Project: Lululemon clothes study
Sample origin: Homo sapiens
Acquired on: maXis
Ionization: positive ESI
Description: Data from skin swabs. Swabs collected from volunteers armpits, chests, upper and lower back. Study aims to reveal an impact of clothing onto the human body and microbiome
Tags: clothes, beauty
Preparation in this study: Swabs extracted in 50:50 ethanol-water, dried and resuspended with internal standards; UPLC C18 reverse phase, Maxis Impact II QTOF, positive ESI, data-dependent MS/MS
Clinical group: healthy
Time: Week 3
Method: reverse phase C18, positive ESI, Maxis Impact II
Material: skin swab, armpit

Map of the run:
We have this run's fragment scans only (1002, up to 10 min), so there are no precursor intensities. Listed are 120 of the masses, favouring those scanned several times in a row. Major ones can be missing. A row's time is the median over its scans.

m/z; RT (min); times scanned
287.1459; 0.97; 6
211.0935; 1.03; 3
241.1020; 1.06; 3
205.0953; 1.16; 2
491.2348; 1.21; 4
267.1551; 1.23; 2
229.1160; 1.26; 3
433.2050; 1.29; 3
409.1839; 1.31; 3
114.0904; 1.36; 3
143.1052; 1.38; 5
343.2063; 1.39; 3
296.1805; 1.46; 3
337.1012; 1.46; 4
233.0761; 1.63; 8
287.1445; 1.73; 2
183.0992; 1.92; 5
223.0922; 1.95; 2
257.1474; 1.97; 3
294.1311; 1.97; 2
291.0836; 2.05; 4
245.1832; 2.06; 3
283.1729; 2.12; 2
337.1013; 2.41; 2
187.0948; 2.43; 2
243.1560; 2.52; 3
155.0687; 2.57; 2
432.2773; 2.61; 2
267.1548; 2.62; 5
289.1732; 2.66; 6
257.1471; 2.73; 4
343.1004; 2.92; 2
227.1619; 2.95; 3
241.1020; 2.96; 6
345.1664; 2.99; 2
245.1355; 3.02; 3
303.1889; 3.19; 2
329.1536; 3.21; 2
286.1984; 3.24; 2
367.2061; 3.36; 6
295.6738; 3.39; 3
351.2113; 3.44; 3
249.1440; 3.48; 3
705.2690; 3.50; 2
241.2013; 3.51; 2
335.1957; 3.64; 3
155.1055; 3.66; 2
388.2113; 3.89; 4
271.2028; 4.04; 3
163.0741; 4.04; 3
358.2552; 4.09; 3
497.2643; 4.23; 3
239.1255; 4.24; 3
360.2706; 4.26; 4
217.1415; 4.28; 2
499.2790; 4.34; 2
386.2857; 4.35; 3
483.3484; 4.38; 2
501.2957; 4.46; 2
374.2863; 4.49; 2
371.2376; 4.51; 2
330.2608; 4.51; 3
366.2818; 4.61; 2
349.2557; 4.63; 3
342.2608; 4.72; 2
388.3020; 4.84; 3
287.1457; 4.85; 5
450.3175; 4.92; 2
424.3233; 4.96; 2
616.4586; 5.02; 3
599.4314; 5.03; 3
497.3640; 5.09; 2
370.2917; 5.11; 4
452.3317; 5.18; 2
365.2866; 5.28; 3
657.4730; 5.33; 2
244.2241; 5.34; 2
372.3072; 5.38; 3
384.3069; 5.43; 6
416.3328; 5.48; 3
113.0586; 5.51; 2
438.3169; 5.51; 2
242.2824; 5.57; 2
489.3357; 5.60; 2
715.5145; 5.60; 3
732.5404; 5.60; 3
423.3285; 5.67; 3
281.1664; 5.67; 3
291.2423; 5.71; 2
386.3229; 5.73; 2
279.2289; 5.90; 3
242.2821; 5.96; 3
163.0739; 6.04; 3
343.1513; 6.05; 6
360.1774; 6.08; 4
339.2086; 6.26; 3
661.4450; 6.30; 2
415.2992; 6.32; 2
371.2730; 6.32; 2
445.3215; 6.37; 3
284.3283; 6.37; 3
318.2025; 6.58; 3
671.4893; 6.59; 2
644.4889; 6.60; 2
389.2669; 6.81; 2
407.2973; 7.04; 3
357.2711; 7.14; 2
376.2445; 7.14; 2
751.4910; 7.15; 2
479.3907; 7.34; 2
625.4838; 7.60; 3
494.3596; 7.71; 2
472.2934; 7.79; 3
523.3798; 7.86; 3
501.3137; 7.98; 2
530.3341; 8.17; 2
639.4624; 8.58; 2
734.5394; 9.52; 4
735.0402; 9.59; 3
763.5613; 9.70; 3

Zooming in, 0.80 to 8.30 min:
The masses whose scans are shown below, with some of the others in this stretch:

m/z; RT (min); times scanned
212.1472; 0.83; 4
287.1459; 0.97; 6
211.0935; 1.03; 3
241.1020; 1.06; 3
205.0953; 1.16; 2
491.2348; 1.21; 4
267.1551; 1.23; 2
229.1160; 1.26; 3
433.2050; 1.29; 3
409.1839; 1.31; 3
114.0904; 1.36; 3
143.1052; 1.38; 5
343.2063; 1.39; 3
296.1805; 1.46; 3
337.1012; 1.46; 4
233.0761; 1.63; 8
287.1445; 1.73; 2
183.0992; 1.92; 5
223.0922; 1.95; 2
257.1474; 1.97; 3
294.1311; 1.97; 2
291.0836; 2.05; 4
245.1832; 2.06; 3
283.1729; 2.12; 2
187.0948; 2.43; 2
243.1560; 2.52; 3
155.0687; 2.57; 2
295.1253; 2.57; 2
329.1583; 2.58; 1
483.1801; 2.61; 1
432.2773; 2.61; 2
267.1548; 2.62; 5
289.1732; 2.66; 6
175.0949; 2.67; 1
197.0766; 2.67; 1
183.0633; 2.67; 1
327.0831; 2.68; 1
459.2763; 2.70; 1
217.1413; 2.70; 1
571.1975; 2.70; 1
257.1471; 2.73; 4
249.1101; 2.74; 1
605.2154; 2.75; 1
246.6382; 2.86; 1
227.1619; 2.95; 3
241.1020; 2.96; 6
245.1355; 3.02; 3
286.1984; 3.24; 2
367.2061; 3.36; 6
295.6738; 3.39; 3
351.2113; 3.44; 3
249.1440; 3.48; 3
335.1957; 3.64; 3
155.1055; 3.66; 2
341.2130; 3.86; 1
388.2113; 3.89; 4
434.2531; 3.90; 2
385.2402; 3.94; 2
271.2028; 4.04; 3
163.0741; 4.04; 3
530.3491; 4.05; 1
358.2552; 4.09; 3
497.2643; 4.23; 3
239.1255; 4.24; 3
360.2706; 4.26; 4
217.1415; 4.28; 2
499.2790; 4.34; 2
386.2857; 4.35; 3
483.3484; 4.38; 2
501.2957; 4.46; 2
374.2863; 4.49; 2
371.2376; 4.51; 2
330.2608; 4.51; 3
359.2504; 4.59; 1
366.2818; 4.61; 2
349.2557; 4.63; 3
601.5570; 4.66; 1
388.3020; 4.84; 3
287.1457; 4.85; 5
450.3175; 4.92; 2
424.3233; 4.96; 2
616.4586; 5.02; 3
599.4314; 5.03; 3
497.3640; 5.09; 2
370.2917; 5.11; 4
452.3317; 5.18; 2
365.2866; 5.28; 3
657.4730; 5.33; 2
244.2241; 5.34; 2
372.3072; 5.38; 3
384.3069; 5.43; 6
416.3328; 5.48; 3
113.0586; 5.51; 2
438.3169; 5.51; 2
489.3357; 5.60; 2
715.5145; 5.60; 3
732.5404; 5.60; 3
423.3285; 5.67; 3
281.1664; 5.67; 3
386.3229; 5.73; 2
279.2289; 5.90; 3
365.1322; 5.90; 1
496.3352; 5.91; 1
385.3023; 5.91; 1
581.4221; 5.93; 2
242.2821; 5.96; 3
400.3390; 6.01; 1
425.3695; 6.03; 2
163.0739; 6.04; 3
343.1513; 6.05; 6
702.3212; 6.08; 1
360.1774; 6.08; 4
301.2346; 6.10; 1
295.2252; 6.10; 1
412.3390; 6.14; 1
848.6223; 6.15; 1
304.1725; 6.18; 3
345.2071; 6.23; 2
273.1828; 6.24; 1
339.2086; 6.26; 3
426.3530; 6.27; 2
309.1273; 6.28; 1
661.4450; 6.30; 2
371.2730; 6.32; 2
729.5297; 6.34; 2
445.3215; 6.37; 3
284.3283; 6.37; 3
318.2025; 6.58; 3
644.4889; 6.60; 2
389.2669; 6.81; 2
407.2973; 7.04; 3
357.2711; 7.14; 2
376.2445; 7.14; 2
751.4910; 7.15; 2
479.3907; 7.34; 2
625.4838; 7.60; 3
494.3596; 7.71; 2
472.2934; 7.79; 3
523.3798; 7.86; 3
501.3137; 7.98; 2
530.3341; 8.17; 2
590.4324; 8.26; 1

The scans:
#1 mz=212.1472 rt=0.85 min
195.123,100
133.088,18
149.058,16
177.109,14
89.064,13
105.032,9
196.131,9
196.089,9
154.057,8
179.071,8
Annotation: Mass differences fit NH3 to 195.123, H2O + NH3 to 177.109. No formula scored well. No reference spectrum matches.

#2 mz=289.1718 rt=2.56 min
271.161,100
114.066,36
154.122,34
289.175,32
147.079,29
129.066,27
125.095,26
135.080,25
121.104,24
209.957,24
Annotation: Composition C13H25N2O5+; not identified further. A better scan would help confirm this.

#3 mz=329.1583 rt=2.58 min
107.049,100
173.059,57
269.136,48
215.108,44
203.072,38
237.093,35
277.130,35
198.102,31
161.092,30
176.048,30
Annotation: Tentative composition C16H25O7+. A better scan would help confirm this. Much of the strong signal is not assigned to this ion.

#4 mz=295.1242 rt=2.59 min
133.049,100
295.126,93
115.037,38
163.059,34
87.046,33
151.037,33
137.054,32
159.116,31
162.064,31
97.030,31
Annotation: Fragments with one fitting formula: 97.030 C5H5O2+, 87.046 C4H7O2+. No formula scored well. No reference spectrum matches.

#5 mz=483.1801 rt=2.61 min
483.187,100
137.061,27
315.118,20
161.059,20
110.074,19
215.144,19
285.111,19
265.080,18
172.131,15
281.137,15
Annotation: Likely formula C21H32O11 ([M+Na]+, ion C21H32NaO11+). Another ion of the same compound would help confirm this. (p = 0.71).
Assigned peaks:
m/z 483.187 precursor
m/z 315.118 C16H20NaO5+
m/z 285.111 C15H18NaO4+
m/z 215.144 C15H19O+
m/z 137.061 C8H9O2+

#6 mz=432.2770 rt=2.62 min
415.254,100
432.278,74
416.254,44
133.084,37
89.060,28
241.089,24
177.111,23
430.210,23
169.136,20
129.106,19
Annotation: Composition C18H42NO10+; not identified further. A better scan would help confirm this. Much of the strong signal is not assigned to this ion.

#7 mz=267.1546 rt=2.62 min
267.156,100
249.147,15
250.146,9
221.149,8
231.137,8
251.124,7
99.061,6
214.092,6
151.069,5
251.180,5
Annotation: Tentative composition C13H24NaO4+. A better scan would help confirm this.

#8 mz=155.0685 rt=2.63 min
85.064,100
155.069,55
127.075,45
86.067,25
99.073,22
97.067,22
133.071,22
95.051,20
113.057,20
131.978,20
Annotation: Composition C8H11O3+; not identified further. A better scan would help confirm this.

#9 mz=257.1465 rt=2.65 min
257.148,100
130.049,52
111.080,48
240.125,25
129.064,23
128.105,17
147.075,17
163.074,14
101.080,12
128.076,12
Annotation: Composition C12H21N2O4+; not identified further. A better scan would help confirm this.

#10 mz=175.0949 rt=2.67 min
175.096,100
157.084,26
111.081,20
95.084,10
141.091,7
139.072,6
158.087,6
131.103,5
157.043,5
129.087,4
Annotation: Composition C8H15O4+; not identified further. A better scan would help confirm this.

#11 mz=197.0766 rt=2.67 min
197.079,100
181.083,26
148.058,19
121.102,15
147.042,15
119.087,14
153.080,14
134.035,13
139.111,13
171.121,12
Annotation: Tentative composition C8H14NaO4+. Another ion of the same compound would help confirm this.

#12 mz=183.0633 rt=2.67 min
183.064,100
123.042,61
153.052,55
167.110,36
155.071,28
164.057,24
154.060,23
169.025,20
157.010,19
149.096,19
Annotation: Composition C9H11O4+; not identified further. A better scan would help confirm this.

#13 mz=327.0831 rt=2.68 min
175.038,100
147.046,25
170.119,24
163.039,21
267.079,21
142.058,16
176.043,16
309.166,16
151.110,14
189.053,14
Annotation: Tentative composition C18H15O6+. A better scan would help confirm this. Much of the strong signal is not assigned to this ion.

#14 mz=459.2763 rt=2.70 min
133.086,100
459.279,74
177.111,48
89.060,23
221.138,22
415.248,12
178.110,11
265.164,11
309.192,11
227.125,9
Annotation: [M+H]+ of C20H42O11, probably decaethylene glycol, OCCOCCOCCOCCOCCOCCOCCOCCOCCOCCO. (p = 0.82).
Assigned peaks:
m/z 459.279 precursor
m/z 309.192 C14H29O7+ (*CCOCCOCCOCCOCCOCCOCCO)
m/z 265.164 C12H25O6+ (*CCOCCOCCOCCOCCOCCO)
m/z 227.125 C12H19O4+
m/z 221.138 C10H21O5+ (*CCOCCOCCOCCOCCO)
m/z 177.111 C8H17O4+ (*CCOCCOCCOCCO)
m/z 133.086 C6H13O3+ (*CCOCCOCCO)
m/z 89.060 C4H9O2+ (*CCOCCO)
Ranked candidates for C20H42O11 [M+H]+:
0.82 decaethylene glycol, OCCOCCOCCOCCOCCOCCOCCOCCOCCOCCO
0.18 other

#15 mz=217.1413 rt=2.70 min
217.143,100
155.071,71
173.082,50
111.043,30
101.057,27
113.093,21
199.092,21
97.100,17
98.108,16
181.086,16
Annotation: Tentative composition C11H21O4+. The call may need more than this one scan.

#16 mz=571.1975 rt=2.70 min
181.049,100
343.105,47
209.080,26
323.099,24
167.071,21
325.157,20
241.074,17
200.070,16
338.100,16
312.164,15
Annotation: Ranked ion formulas (unconfirmed): C21H35N2O16+, score 0.08. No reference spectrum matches.

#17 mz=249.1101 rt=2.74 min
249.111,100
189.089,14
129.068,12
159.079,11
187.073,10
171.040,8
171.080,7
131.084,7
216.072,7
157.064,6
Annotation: Tentative composition C14H17O4+.

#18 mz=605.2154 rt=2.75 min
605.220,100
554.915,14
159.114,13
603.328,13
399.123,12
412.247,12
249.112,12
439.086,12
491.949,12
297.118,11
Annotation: Tentative composition C28H38NaO13+. A better scan would help confirm this. (p = 0.73).
Assigned peaks:
m/z 605.220 precursor
m/z 399.123 C16H24NaO10+
m/z 297.118 C11H21O9+
Ranked candidates for C28H38O13 [M+Na]+:
0.38 Lyoniresinol 9'-glucoside, COc1cc(C2c3c(cc(OC)c(O)c3OC)CC(CO)C2COC2OC(CO)C(O)C(O)C2O)cc(OC)c1O
0.05 COc1cc(CC2COC(c3cc(OC)c(O)c(OC)c3)C2COC2OC(CO)C(O)C(O)C2O)cc(OC)c1O
0.03 COc1cc(C2c3cc(OC)c(OC)c(O)c3CC(CO)C2CO)cc(OC)c1OC1OC(CO)C(O)C(O)C1O
0.54 other

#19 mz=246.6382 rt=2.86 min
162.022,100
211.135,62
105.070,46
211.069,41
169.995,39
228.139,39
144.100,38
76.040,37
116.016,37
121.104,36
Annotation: No formula scored well. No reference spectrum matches.

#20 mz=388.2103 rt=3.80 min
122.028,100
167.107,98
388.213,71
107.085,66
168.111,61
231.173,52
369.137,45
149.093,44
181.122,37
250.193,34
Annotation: Likely formula C19H33NO5S ([M+H]+, ion C19H34NO5S+). A better scan would help confirm this. (p = 0.73).
Assigned peaks:
m/z 388.213 precursor
m/z 231.173 C16H23O+
m/z 181.122 C11H17O2+
m/z 167.107 C10H15O2+
m/z 122.028 C3H8NO2S+
m/z 107.085 C8H11+

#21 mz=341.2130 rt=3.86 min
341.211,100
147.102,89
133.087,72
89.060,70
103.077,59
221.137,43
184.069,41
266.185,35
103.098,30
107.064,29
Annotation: Fragments with one fitting formula: 103.098 C3H11N4+, 89.060 C4H9O2+. Possible markers: 89.060 (polyethylene glycol unit). No formula scored well. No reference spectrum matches.

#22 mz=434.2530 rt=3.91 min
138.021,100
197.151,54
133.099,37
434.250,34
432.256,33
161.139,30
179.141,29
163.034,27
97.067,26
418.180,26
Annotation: Fragments with one fitting formula: 161.139 C6H17N4O+. No formula scored well. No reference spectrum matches.

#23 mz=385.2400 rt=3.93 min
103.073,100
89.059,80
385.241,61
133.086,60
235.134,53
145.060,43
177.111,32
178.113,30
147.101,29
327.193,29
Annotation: Tentative composition C17H37O9+. A better scan would help confirm this. Much of the strong signal is not assigned to this ion.

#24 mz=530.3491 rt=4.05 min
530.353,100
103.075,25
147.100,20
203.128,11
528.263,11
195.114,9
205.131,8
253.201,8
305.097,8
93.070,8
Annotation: No formula scored well. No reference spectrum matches.

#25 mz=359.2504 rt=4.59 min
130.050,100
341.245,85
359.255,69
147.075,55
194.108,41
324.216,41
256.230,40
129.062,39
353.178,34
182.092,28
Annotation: Tentative composition C18H35N2O5+. A better scan would help confirm this. (p = 0.71).
Assigned peaks:
m/z 359.255 precursor
m/z 341.245 C18H33N2O4+ loss of H2O
m/z 324.216 C18H30NO4+ loss of H2O + NH3
m/z 256.230 C15H30NO2+
m/z 147.075 C5H11N2O3+
m/z 130.050 C5H8NO3+

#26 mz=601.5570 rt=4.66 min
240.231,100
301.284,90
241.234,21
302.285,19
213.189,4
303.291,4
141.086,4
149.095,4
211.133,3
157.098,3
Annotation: Tentative composition C34H73N4O4+. (p = 0.87).
Assigned peaks:
m/z 301.284 C17H37N2O2+
m/z 240.231 C15H30NO+

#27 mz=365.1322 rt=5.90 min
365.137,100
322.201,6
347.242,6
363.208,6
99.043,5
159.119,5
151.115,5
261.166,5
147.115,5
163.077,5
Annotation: Tentative composition C20H22NaO5+. Another ion of the same compound would help confirm this.

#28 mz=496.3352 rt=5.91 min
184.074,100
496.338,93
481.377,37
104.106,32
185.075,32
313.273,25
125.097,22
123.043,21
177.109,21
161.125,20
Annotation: Composition C24H51NO7P+; not identified further. A better scan would help confirm this.

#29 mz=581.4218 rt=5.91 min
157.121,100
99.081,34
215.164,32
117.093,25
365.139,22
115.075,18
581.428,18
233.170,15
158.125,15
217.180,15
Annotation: Likely formula C30H60O10 ([M+H]+, ion C30H61O10+). A better scan would help confirm this. (p = 0.79).
Assigned peaks:
m/z 581.428 precursor
m/z 217.180 C12H25O3+
m/z 215.164 C12H23O3+
m/z 157.121 C9H17O2+
m/z 117.093 C6H13O2+
m/z 115.075 C6H11O2+
m/z 99.081 C6H11O+
Ranked candidates:
0.11 C=CCOCC(C)OCC(C)OCC(C)OCC(C)OCC(C)OCC(C)OCC(C)OCC(C)OCC(C)O as [M+H]+ (in silico)
0.04 C=CCOC(C)COC(C)COC(C)COC(C)COC(C)COC(C)COC(C)COC(C)COC(C)CO as [M+H]+ (in silico)
0.03 PPG (10), CC(O)COC(C)COC(C)COC(C)COC(C)COC(C)COC(C)COC(C)COC(C)COC(C)CO as [M+H-H2O]+
0.82 other

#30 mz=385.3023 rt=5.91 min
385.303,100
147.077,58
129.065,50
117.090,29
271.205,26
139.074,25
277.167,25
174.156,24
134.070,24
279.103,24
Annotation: Ranked ion formulas (unconfirmed): C21H41N2O4+, score 0.46. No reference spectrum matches.

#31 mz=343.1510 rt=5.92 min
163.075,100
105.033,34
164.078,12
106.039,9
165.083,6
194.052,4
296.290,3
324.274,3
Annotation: Tentatively Di(propylene glycol) dibenzoate, CC(COCC(C)OC(=O)c1ccccc1)OC(=O)c1ccccc1 (C20H22O5, [M+H]+). A better scan would help confirm this. (p = 0.56).
Assigned peaks:
m/z 163.075 C10H11O2+
m/z 105.033 C7H5O+
Ranked candidates for C20H22O5 [M+H]+:
0.56 Di(propylene glycol) dibenzoate, CC(COCC(C)OC(=O)c1ccccc1)OC(=O)c1ccccc1
0.06 2-(2-benzoyloxypropoxy)propyl benzoate, CC(COC(=O)c1ccccc1)OCC(C)OC(=O)c1ccccc1
0.05 3-(3-benzoyloxypropoxy)propyl benzoate, O=C(OCCCOCCCOC(=O)c1ccccc1)c1ccccc1
0.33 other

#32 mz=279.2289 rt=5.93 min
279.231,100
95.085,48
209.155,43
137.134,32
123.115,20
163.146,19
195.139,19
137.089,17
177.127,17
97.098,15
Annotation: Composition C18H31O2+; not identified further. A better scan would help confirm this.

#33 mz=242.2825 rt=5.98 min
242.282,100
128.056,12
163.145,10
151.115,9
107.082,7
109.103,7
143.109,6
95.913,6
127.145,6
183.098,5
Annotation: Tentative composition C16H36N+. A better scan would help confirm this.

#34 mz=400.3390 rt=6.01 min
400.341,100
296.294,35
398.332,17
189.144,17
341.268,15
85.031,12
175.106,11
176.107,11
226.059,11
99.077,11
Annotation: Tentative composition C23H46NO4+. A better scan would help confirm this.

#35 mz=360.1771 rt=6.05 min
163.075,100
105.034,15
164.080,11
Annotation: Elutes with scan 31, and together they fit one molecule, C20H22O5, as [M+H]+ there and [M+NH4]+ here. That would make the ion C20H26NO5+.
Assigned peaks:
m/z 163.075 C10H11O2+
m/z 105.034 C7H5O+

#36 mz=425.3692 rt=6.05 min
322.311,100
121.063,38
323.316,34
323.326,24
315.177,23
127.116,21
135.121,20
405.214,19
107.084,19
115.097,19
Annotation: Tentative composition C25H49N2O3+. A better scan would help confirm this.

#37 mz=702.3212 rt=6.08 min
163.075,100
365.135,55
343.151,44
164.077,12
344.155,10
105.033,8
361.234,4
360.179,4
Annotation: Elutes with scan 31, and the two masses fit one molecule, C20H22O5, as [M+H]+ there and [2M+NH4]+ here. So this ion is probably C40H48NO10+.
Assigned peaks:
m/z 361.234 C22H33O4+
m/z 163.075 C10H11O2+
m/z 105.033 C7H5O+

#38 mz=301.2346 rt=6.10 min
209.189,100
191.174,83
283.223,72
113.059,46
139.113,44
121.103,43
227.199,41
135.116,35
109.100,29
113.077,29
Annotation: Composition C17H33O4+; not identified further. A better scan would help confirm this.

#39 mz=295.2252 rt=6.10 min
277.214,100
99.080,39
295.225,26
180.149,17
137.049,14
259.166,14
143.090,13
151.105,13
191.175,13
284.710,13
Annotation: Composition C18H31O3+; not identified further. A better scan would help confirm this.

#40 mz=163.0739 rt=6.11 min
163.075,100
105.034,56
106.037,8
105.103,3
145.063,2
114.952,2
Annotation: Tentative composition C10H11O2+. May be an in-source fragment. (p = 0.76).
Assigned peaks:
m/z 163.075 precursor
m/z 105.034 C7H5O+ loss of C3H6O

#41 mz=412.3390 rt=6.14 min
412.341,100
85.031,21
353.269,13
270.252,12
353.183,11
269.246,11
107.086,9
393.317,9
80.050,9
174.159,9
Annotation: Composition C24H46NO4+; not identified further. A better scan would help confirm this.

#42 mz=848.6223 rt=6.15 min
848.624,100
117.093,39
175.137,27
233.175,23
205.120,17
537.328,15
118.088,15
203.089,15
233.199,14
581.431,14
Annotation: Tentative composition C42H90NO15+. Another ion of the same compound would help confirm this. (p = 0.51).
Assigned peaks:
m/z 848.624 precursor
m/z 233.175 C12H25O4+
m/z 205.120 C13H17O2+
m/z 117.093 C6H13O2+

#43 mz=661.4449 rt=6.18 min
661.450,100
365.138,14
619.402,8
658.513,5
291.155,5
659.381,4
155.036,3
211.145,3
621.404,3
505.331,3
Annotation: Tentative composition C33H66NaO11+. Another ion of the same compound would help confirm this. (p = 0.53).
Assigned peaks:
m/z 661.450 precursor
m/z 619.402 C30H60NaO11+ loss of C3H6
m/z 505.331 C24H50NaO9+
m/z 365.138 C13H26NaO10+
m/z 155.036 C7H7O4+

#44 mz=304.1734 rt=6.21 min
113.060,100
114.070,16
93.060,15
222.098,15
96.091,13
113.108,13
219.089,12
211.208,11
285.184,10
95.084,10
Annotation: Likely formula C14H22O6 ([M+NH4]+, ion C14H26NO6+). A better scan would help confirm this. (p = 0.85).
Assigned peaks:
m/z 222.098 C8H16NO6+ loss of C6H10
m/z 113.060 C6H9O2+
m/z 95.084 C7H11+
Ranked candidates for C14H22O6 [M+NH4]+:
0.40 C=C(C)C(=O)OCCOCCOCCOC(=O)C(=C)C
0.03 CC=CC(=O)OCCOCCOCCOC(=O)C=CC
0.57 other

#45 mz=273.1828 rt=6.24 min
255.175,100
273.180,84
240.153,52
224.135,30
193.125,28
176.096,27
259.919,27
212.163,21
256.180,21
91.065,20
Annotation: Mass differences fit H2O to 255.175. Ranked ion formulas (unconfirmed): C18H25O2+, score 0.84. Assuming C18H25O2+: fragments: 255.175 C18H23O+, 193.125 C12H17O2+. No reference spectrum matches.

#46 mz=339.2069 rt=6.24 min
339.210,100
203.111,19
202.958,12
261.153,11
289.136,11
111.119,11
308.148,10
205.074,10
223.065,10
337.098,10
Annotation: Tentative composition C21H27N2O2+.

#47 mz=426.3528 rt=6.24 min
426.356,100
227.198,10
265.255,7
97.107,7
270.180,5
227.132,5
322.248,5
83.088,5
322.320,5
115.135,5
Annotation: Tentative composition C25H48NO4+. A better scan would help confirm this.

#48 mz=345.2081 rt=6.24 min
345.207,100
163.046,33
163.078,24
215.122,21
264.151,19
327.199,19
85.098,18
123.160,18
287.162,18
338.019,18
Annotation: Tentative composition C21H29O4+. A better scan would help confirm this. Much of the strong signal is not assigned to this ion.

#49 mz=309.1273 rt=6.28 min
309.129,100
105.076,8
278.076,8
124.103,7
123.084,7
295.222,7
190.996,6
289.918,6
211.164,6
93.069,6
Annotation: Tentative composition C14H22NaO6+. Another ion of the same compound would help confirm this.

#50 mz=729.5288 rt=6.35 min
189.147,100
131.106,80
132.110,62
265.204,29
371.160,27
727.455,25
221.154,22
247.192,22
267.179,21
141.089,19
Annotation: Composition C37H77O13+; not identified further. A better scan would help confirm this.

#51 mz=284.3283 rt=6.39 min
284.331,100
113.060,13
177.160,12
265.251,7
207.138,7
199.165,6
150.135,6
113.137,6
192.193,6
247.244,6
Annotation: No formula scored well. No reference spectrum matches.

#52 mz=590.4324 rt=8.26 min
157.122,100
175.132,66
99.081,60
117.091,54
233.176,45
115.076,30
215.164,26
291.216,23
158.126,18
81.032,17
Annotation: Ranked ion formulas (unconfirmed): C31H60NO9+, score 0.09. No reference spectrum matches.

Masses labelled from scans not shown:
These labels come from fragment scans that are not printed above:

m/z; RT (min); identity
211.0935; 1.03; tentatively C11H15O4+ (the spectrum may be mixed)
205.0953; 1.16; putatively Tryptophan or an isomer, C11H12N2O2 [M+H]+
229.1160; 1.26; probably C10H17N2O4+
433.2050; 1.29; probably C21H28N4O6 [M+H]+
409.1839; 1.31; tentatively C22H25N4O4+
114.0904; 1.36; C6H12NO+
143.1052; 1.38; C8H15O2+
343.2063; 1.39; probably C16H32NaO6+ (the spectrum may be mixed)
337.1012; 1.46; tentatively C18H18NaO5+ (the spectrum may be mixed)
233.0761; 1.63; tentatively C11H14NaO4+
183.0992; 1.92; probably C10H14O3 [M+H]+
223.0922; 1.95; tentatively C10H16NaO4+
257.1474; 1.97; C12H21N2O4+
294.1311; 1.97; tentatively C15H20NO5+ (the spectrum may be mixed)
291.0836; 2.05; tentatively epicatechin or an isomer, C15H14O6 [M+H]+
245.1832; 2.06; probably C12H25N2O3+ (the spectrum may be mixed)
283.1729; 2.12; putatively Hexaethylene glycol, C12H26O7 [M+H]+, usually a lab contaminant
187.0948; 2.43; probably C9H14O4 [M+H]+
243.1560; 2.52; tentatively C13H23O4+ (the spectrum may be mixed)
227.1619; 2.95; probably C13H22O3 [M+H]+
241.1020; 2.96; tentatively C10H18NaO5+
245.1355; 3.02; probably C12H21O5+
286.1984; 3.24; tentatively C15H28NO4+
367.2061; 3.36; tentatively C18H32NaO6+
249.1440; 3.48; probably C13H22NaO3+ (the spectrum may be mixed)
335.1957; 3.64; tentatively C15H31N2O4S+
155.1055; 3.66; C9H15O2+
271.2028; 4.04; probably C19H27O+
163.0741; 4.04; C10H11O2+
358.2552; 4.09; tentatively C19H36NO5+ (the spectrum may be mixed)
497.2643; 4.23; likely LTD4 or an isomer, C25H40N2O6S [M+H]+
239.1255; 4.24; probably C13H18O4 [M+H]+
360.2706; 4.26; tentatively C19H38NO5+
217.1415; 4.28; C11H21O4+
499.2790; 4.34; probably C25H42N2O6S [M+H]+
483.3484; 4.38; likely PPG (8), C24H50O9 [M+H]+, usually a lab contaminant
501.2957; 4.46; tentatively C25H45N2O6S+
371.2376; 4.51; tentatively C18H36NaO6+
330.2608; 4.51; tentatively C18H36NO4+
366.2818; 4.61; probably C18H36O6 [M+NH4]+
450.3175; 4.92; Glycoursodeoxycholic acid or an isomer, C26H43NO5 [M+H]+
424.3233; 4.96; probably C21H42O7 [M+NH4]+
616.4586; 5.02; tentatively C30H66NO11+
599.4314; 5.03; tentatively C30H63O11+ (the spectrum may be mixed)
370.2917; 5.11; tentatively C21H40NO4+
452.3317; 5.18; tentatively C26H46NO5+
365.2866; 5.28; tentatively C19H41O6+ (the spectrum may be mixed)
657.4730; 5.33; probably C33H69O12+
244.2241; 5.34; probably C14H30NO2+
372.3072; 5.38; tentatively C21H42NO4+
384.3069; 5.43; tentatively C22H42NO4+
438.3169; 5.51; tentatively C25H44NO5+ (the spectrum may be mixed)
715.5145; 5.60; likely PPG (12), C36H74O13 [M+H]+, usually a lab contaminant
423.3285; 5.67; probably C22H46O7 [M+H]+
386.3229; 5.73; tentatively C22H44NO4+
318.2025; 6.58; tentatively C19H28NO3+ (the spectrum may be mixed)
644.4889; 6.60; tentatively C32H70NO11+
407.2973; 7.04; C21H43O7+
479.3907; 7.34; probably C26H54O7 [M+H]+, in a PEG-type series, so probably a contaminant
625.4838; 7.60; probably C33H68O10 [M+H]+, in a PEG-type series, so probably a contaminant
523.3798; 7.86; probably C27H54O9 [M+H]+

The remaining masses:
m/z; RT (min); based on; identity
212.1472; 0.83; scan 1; unknown
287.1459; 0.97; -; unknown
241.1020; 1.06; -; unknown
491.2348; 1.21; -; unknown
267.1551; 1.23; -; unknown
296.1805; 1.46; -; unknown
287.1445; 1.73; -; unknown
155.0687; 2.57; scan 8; probably C8H11O3+
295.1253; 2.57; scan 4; unknown
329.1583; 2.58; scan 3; tentatively C16H25O7+ (the spectrum may be mixed)
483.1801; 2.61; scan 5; probably C21H32O11 [M+Na]+
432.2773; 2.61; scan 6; probably C18H42NO10+ (the spectrum may be mixed)
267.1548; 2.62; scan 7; tentatively C13H24NaO4+
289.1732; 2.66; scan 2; probably C13H25N2O5+
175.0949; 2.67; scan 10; probably C8H15O4+
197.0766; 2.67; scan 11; tentatively C8H14NaO4+
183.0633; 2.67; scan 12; probably C9H11O4+
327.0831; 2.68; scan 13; tentatively C18H15O6+ (the spectrum may be mixed)
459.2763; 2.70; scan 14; likely decaethylene glycol, C20H42O11 [M+H]+, usually a lab contaminant
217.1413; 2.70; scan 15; tentatively C11H21O4+
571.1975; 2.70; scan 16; unknown
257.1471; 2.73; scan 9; probably C12H21N2O4+
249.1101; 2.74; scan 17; tentatively C14H17O4+
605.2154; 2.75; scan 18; tentatively C28H38NaO13+
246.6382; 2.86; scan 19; unknown
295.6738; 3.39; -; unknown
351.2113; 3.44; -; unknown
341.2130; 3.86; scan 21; unknown
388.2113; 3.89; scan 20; probably C19H33NO5S [M+H]+
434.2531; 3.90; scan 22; unknown
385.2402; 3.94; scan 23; tentatively C17H37O9+ (the spectrum may be mixed)
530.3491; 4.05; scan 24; unknown
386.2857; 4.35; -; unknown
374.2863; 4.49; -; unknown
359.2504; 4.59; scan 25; tentatively C18H35N2O5+
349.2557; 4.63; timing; probably [M+H]+ of the molecule that gives 366.2818 (C18H36O6)
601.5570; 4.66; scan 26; tentatively C34H73N4O4+
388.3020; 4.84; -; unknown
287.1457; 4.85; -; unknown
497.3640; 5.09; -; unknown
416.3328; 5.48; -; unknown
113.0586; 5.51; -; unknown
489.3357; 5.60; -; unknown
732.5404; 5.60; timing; probably [M+NH4]+ of the molecule that gives 715.5145 (likely PPG (12)), usually a lab contaminant
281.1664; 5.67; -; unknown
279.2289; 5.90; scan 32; probably C18H31O2+
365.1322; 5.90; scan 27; tentatively C20H22NaO5+
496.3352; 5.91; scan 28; probably C24H51NO7P+
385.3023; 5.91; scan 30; unknown
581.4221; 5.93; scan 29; probably C30H60O10 [M+H]+
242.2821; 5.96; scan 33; tentatively C16H36N+
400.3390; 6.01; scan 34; tentatively C23H46NO4+
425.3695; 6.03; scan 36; tentatively C25H49N2O3+
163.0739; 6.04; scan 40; tentatively C10H11O2+
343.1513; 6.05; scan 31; tentatively Di(propylene glycol) dibenzoate, C20H22O5 [M+H]+, usually a lab contaminant
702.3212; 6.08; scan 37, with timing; probably [2M+NH4]+ of the molecule that gives 343.1513 (tentatively Di(propylene glycol) dibenzoate), usually a lab contaminant
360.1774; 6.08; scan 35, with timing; probably [M+NH4]+ of the molecule that gives 343.1513 (tentatively Di(propylene glycol) dibenzoate), usually a lab contaminant
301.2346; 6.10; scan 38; probably C17H33O4+
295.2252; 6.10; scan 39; probably C18H31O3+
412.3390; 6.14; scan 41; probably C24H46NO4+
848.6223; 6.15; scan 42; tentatively C42H90NO15+
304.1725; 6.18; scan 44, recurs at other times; probably C14H22O6 [M+NH4]+ (perhaps background, or a peak's tail)
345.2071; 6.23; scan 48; tentatively C21H29O4+ (the spectrum may be mixed)
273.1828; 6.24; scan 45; unknown
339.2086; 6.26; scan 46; tentatively C21H27N2O2+
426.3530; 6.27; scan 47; tentatively C25H48NO4+
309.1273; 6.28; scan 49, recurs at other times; tentatively C14H22NaO6+ (perhaps background, or a peak's tail)
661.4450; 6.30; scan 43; tentatively C33H66NaO11+
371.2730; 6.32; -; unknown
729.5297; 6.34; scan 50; probably C37H77O13+
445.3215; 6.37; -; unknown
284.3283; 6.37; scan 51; unknown
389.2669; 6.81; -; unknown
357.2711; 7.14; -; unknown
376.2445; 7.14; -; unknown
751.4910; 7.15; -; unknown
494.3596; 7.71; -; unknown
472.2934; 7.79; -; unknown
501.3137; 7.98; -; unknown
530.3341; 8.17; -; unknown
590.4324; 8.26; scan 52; unknown

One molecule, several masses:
- At 4.61 min, 2 masses probably come from one molecule, C18H36O6: 366.2818 [M+NH4]+ and 349.2557 [M+H]+.
- At 5.60 min, 2 masses probably come from one molecule, likely PPG (12) (C36H74O13), usually a lab contaminant: 715.5145 [M+H]+ and 732.5404 [M+NH4]+.
- At 6.05 min, 3 masses probably come from one molecule, tentatively Di(propylene glycol) dibenzoate (C20H22O5), usually a lab contaminant: 343.1513 [M+H]+, 360.1774 [M+NH4]+ and 702.3212 [2M+NH4]+.